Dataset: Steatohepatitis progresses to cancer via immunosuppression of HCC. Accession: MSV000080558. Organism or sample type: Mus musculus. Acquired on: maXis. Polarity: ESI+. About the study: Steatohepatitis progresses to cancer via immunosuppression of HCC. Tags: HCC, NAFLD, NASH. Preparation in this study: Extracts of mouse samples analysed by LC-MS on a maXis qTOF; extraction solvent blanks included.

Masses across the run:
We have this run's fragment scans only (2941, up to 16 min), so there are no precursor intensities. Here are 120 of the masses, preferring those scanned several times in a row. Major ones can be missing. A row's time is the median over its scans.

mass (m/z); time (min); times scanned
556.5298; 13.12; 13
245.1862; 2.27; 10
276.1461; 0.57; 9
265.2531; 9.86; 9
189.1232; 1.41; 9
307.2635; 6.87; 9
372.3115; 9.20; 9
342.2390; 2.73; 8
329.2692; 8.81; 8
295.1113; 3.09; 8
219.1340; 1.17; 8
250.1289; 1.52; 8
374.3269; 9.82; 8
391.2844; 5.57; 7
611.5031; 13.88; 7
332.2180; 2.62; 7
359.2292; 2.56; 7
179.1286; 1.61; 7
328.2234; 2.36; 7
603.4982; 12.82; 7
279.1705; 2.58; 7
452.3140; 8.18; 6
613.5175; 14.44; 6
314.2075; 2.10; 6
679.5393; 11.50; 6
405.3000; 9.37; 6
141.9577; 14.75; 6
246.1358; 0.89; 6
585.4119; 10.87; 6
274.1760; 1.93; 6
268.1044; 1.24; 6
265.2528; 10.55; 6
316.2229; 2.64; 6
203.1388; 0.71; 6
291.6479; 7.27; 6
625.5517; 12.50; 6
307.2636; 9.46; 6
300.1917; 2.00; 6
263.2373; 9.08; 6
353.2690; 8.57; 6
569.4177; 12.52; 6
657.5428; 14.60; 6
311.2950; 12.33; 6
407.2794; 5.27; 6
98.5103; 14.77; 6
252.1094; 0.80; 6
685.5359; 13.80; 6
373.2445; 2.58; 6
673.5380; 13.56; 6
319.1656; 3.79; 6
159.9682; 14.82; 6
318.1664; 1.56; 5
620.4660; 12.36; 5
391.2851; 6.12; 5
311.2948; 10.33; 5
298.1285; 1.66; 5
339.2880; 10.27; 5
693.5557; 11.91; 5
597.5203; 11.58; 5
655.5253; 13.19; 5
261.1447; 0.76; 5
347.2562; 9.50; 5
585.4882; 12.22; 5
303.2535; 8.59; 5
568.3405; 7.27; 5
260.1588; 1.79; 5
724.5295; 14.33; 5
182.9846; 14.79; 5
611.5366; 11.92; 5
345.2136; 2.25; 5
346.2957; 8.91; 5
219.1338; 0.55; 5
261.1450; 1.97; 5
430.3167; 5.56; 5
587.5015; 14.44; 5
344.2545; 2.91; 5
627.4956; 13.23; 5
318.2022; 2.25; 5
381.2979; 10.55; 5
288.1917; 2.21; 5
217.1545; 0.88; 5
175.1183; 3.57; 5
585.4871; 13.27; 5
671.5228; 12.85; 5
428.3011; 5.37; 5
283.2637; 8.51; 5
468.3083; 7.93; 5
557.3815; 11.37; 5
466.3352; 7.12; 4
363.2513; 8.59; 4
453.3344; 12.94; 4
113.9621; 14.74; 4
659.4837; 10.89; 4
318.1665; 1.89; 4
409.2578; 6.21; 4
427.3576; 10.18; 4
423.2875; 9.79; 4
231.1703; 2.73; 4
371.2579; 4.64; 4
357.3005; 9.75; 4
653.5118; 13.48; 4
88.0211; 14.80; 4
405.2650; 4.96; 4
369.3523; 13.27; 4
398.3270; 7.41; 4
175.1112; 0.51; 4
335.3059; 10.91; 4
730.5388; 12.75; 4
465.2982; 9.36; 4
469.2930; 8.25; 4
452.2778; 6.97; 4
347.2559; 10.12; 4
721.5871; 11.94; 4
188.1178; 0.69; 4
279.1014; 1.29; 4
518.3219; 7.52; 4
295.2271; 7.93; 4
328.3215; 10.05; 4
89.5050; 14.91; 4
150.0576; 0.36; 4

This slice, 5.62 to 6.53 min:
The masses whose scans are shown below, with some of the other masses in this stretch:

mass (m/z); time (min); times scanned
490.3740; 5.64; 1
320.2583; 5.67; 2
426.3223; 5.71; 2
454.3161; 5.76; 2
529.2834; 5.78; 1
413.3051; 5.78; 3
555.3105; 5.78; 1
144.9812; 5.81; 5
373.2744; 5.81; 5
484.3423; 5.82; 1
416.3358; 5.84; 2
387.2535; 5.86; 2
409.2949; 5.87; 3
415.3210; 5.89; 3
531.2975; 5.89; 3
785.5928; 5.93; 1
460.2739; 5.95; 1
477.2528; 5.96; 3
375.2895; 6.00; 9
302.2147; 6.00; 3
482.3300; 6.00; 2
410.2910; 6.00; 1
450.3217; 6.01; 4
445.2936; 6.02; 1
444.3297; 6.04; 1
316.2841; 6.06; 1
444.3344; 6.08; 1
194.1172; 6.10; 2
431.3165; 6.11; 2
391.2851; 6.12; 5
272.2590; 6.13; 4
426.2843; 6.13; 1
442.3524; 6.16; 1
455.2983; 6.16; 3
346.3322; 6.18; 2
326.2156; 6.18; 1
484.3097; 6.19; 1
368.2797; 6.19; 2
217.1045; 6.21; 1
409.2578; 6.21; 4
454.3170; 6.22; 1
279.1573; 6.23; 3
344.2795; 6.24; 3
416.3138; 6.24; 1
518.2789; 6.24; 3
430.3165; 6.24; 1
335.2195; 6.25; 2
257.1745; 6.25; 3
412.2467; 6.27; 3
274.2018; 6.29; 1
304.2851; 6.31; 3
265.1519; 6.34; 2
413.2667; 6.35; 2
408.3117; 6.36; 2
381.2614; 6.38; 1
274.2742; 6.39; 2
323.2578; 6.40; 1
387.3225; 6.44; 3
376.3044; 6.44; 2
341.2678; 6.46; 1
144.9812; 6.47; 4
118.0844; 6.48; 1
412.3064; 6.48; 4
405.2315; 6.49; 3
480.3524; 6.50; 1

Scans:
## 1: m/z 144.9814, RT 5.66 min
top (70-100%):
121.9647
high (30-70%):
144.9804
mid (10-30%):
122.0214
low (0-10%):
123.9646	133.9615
Tentative composition C2H7ClO3P+. Some main peaks are unassigned, so the spectrum may be mixed.

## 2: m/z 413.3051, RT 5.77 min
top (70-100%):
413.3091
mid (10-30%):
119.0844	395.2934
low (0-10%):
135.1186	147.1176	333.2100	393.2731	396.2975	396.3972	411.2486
Neutral losses: H2O to 395.2934. Low-mass fragments fit 119.0844 C9H11+. Formula: undetermined. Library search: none.

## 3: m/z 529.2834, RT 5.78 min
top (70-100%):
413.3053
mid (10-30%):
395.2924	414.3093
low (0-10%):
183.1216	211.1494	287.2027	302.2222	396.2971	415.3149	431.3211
Ion formula C27H45O8S+; adduct and structure open. Class: Steroids and steroid derivatives. This scan alone may not settle the call.
Peak formulas, by exact mass: m/z 413.3053 C24H45O3S+ | m/z 287.2027 C16H31O2S+

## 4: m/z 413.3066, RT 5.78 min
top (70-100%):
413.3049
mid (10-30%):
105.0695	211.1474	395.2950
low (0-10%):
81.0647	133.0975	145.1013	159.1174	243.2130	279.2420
Ion formula C27H41O3+; adduct and structure open. This scan alone may not settle the call.

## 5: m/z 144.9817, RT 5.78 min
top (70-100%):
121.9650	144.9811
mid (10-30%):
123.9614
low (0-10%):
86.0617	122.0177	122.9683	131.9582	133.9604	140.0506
Likely inorganic or metal-containing ion.

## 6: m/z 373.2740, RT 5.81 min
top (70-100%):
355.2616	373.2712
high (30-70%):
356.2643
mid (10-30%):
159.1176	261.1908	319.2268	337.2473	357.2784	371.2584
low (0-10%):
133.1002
Ion formula C24H37O3+; adduct and structure open. May be an in-source fragment.

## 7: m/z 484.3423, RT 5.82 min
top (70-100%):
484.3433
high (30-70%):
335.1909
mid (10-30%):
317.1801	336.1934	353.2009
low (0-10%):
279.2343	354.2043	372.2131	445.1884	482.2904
Formula: undetermined. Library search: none.

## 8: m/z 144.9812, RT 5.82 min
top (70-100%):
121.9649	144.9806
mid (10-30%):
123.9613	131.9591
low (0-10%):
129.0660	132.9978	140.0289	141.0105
Likely inorganic or metal-containing ion.

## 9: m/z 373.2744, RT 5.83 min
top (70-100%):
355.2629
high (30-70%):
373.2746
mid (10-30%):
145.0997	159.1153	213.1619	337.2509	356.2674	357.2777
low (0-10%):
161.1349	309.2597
Neutral losses: H2O to 355.2629, 2 H2O to 337.2509. Candidate ion formulas, none certain: C24H37O3+ 0.95. Assuming C24H37O3+: assigned product ions: 355.2629 C24H35O2+, 337.2509 C24H33O+, 213.1619 C16H21+, 159.1153 C12H15+, 145.0997 C11H13+. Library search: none.

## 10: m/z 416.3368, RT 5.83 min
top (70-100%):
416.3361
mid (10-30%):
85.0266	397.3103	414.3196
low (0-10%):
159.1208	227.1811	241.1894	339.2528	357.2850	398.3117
Tentative composition C23H46NO5+.

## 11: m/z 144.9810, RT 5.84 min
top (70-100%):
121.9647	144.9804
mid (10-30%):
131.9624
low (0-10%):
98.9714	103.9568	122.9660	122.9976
Likely inorganic or metal-containing ion.

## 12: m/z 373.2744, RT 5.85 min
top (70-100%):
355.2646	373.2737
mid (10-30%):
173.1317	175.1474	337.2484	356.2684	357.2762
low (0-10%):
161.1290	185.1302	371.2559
Ion formula C24H37O3+; adduct and structure open. May be an in-source fragment.

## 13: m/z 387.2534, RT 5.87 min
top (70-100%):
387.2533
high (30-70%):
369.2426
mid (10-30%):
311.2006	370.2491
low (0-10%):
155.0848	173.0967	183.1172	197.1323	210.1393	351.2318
Ion formula C24H35O4+; adduct and structure open.

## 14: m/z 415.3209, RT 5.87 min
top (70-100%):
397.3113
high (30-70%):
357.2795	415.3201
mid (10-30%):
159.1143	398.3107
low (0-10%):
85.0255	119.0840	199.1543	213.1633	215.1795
Ion formula C27H43O3+; adduct and structure open. This scan alone may not settle the call.

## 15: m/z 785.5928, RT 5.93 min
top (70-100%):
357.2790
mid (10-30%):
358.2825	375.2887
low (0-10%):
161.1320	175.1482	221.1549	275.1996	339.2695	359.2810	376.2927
Ion formula C48H81O8+; adduct and structure open.

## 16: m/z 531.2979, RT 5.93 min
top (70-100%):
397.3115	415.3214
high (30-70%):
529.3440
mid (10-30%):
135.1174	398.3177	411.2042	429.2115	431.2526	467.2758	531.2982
Ion formula C27H47O8S+; adduct and structure open. Class: Steroids and steroid derivatives.
Possible structures for C27H48O9S [M+H-H2O]+ (probability): 5beta-scymnol sulfate, CC(CCC(O)C(CO)COS(=O)(=O)O)C1CCC2C3C(O)CC4CC(O)CCC4(C)C3CC(O)C12C, p=22% | other, p=78%
Peak formulas, by exact mass: m/z 531.2982 C27H47O8S+ (precursor) | m/z 415.3214 C24H47O3S+ | m/z 411.2042 C18H35O8S+ | m/z 397.3115 C24H45O2S+

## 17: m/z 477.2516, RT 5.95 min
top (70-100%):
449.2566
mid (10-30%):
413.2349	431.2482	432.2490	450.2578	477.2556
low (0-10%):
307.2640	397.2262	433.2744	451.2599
Neutral losses: CH2O2 + H2O to 413.2349. Candidate ion formulas, none certain: C32H33N2O2+ 0.09. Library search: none.

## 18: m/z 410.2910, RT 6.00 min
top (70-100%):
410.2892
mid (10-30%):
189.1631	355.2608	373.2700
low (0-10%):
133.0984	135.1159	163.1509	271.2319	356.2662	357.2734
Tentative composition C23H40NO5+.

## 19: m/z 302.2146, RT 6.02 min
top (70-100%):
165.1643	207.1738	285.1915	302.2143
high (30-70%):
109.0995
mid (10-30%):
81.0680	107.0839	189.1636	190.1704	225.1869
Tentative composition C16H32NO2S+. This scan alone may not settle the call.

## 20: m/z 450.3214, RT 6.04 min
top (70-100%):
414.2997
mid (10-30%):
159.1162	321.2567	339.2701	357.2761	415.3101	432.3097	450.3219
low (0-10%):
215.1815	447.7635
[M+H]+ of C26H43NO5; probably glycodeoxycholic acid, CC(CCC(=O)NCC(=O)O)C1CCC2C3CCC4CC(O)CCC4(C)C3CC(O)C12C or a near isomer. Class: Steroids and steroid derivatives.
Possible structures for C26H43NO5 [M+H]+ (probability): glycodeoxycholic acid, CC(CCC(=O)NCC(=O)O)C1CCC2C3CCC4CC(O)CCC4(C)C3CC(O)C12C, p=36% | Glycohyodeoxycholic acid, CC(CCC(=O)NCC(=O)O)C1CCC2C3CC(O)C4CC(O)CCC4(C)C3CCC12C, p=3% | other, p=61%
Peak formulas, by exact mass: m/z 450.3219 C26H44NO5+ (precursor) | m/z 432.3097 C26H42NO4+ loss of H2O | m/z 414.2997 C26H40NO3+ loss of 2 H2O | m/z 357.2761 C24H37O2+ loss of C2H7NO3 | m/z 321.2567 C24H33+ | m/z 159.1162 C12H15+

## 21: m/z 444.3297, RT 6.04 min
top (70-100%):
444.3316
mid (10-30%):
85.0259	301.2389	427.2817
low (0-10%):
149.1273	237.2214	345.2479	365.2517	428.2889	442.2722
Low-mass fragments fit 149.1273 C6H17N2O2+. Formula: undetermined. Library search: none.

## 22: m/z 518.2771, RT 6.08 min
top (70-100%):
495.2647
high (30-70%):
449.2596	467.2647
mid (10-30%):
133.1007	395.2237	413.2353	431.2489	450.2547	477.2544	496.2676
Low-mass fragments fit 133.1007 C10H13+. Formula: undetermined. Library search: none.

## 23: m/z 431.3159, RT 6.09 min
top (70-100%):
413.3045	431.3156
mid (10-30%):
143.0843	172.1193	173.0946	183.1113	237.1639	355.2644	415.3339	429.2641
Ion formula C27H43O4+; adduct and structure open.

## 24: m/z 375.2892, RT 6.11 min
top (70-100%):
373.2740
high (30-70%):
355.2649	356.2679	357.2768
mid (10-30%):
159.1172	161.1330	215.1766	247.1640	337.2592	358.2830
Ion formula C24H39O3+; adduct and structure open.

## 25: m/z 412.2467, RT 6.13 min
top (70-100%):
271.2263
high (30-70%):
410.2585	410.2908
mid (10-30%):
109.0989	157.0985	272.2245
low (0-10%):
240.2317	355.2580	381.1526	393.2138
lysophosphatidylethanolamine; LPE 13:0; C18H38NO7P; [M+H]+.
Peak formulas, by exact mass: m/z 271.2263 C16H31O3+ | m/z 240.2317 C15H30NO+

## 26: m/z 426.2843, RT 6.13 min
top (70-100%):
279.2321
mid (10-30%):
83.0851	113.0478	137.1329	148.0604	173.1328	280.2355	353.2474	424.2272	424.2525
Tentative composition C23H40NO6+. This scan alone may not settle the call.

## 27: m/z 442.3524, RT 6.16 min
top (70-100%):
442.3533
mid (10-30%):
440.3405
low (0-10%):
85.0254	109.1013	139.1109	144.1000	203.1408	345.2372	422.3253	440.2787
Tentative composition C25H48NO5+. This scan alone may not settle the call.

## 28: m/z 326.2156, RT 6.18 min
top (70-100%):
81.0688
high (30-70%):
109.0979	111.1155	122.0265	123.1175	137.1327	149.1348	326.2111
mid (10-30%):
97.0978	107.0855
Tentative composition C18H32NO2S+. Some main peaks are unassigned, so the spectrum may be mixed.

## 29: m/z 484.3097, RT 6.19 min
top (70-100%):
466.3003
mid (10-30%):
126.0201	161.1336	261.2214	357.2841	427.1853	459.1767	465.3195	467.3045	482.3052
Ion formula C26H46NO5S+; adduct and structure open.

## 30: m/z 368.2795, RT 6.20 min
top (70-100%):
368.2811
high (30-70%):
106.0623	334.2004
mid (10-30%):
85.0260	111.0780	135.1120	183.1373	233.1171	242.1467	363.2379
Low-mass fragments fit 135.1120 C5H15N2O2+. Formula: undetermined. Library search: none.

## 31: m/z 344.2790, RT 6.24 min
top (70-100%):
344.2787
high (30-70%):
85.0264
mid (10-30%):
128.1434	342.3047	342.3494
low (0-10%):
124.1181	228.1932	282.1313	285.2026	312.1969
Tentative composition C19H38NO4+.

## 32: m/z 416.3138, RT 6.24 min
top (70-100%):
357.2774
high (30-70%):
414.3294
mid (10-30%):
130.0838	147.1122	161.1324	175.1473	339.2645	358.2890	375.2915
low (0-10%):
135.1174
Tentative composition C26H42NO3+. This scan alone may not settle the call.

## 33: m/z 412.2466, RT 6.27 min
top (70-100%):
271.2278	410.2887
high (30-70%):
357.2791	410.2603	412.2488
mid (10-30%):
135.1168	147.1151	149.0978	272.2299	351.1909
Tentative composition C18H39NO7P+.

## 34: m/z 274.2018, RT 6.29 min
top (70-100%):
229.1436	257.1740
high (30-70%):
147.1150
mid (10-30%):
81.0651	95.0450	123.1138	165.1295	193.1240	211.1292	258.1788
Tentative composition C14H28NO4+.

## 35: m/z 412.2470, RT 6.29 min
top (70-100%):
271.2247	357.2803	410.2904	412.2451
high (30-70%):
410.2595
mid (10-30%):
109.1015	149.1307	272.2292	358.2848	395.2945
Lipid: LPE 13:0 (C18H38NO7P, [M+H]+).
Peak formulas, by exact mass: m/z 412.2451 C18H39NO7P+ (precursor) | m/z 271.2247 C16H31O3+ | m/z 109.1015 C8H13+

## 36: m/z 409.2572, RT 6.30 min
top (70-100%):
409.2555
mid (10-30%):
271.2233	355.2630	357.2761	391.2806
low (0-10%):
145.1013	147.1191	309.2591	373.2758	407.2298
Formula: undetermined. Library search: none.

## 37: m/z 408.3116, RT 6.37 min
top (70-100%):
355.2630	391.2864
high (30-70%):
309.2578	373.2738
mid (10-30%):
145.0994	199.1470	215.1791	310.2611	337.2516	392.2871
Ion formula C24H42NO4+; adduct and structure open. This scan alone may not settle the call.

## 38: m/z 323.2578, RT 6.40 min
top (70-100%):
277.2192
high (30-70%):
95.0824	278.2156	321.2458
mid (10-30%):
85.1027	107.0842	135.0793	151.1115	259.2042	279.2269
Tentative composition C20H35O3+. Some main peaks are unassigned, so the spectrum may be mixed.

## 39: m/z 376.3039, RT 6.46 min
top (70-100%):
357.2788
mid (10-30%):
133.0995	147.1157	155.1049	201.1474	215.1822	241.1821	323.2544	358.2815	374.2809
Tentative composition C20H42NO5+. This scan alone may not settle the call. Some main peaks are unassigned, so the spectrum may be mixed.

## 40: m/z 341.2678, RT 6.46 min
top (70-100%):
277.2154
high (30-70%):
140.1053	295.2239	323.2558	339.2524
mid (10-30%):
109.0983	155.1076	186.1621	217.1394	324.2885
Tentative composition C20H37O4+. Some main peaks are unassigned, so the spectrum may be mixed.

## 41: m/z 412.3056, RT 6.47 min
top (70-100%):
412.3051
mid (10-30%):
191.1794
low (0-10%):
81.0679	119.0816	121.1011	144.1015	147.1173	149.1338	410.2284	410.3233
Tentative composition C23H42NO5+.

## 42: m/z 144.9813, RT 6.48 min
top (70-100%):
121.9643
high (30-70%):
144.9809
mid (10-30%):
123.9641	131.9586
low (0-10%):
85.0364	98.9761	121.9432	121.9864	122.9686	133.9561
Likely inorganic or metal-containing ion.

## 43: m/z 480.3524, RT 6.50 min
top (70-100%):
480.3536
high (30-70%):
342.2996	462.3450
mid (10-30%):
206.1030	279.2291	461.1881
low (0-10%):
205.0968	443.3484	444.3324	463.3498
Tentative composition C24H50NO8+. This scan alone may not settle the call.

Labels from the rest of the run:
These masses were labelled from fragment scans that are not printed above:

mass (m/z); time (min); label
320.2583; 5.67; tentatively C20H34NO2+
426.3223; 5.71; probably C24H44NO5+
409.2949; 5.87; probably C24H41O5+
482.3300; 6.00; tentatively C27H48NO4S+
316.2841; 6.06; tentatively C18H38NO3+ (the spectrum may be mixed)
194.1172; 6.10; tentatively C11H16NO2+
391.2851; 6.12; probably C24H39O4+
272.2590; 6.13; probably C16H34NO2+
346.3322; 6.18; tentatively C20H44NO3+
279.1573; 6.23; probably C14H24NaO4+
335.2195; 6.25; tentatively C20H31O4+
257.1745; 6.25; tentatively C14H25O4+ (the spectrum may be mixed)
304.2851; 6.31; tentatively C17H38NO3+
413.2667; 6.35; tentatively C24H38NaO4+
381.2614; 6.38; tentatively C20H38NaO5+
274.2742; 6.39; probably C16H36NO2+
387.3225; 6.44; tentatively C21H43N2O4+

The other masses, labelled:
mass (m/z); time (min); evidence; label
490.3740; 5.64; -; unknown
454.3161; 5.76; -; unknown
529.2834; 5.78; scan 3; probably C27H45O8S+
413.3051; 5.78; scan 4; probably C27H41O3+
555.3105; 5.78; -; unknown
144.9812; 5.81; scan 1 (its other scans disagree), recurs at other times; tentatively C2H7ClO3P+ (the spectrum may be mixed) (perhaps background, or a peak's tail)
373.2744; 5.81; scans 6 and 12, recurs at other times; probably C24H37O3+ (perhaps background, or a peak's tail)
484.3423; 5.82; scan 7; unknown
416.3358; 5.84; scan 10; tentatively C23H46NO5+
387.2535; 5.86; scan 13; probably C24H35O4+
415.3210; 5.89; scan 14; probably C27H43O3+
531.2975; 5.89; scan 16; C27H47O8S+
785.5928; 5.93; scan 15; probably C48H81O8+
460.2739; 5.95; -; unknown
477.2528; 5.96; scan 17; unknown
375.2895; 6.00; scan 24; probably C24H39O3+
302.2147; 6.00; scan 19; tentatively C16H32NO2S+
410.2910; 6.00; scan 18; tentatively C23H40NO5+
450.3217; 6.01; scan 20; likely glycodeoxycholic acid or an isomer, C26H43NO5 [M+H]+
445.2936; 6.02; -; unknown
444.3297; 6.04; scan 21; unknown
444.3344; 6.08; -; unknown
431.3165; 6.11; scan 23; probably C27H43O4+
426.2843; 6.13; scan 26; tentatively C23H40NO6+
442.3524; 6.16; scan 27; tentatively C25H48NO5+
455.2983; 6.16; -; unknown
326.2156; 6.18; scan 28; tentatively C18H32NO2S+ (the spectrum may be mixed)
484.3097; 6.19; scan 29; probably C26H46NO5S+
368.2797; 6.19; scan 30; unknown
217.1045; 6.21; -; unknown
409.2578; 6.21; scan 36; unknown
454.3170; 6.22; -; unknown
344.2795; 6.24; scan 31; tentatively C19H38NO4+
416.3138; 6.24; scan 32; tentatively C26H42NO3+
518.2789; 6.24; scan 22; unknown
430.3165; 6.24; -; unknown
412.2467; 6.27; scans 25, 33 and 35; LPE 13:0, C18H38NO7P [M+H]+
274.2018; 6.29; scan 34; tentatively C14H28NO4+
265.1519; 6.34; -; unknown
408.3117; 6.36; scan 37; probably C24H42NO4+
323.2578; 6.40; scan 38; tentatively C20H35O3+ (the spectrum may be mixed)
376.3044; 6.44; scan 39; tentatively C20H42NO5+ (the spectrum may be mixed)
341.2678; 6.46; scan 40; tentatively C20H37O4+ (the spectrum may be mixed)
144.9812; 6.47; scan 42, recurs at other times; probably an inorganic or metal-containing ion (perhaps background, or a peak's tail)
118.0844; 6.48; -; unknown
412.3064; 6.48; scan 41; tentatively C23H42NO5+
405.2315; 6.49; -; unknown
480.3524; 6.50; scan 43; tentatively C24H50NO8+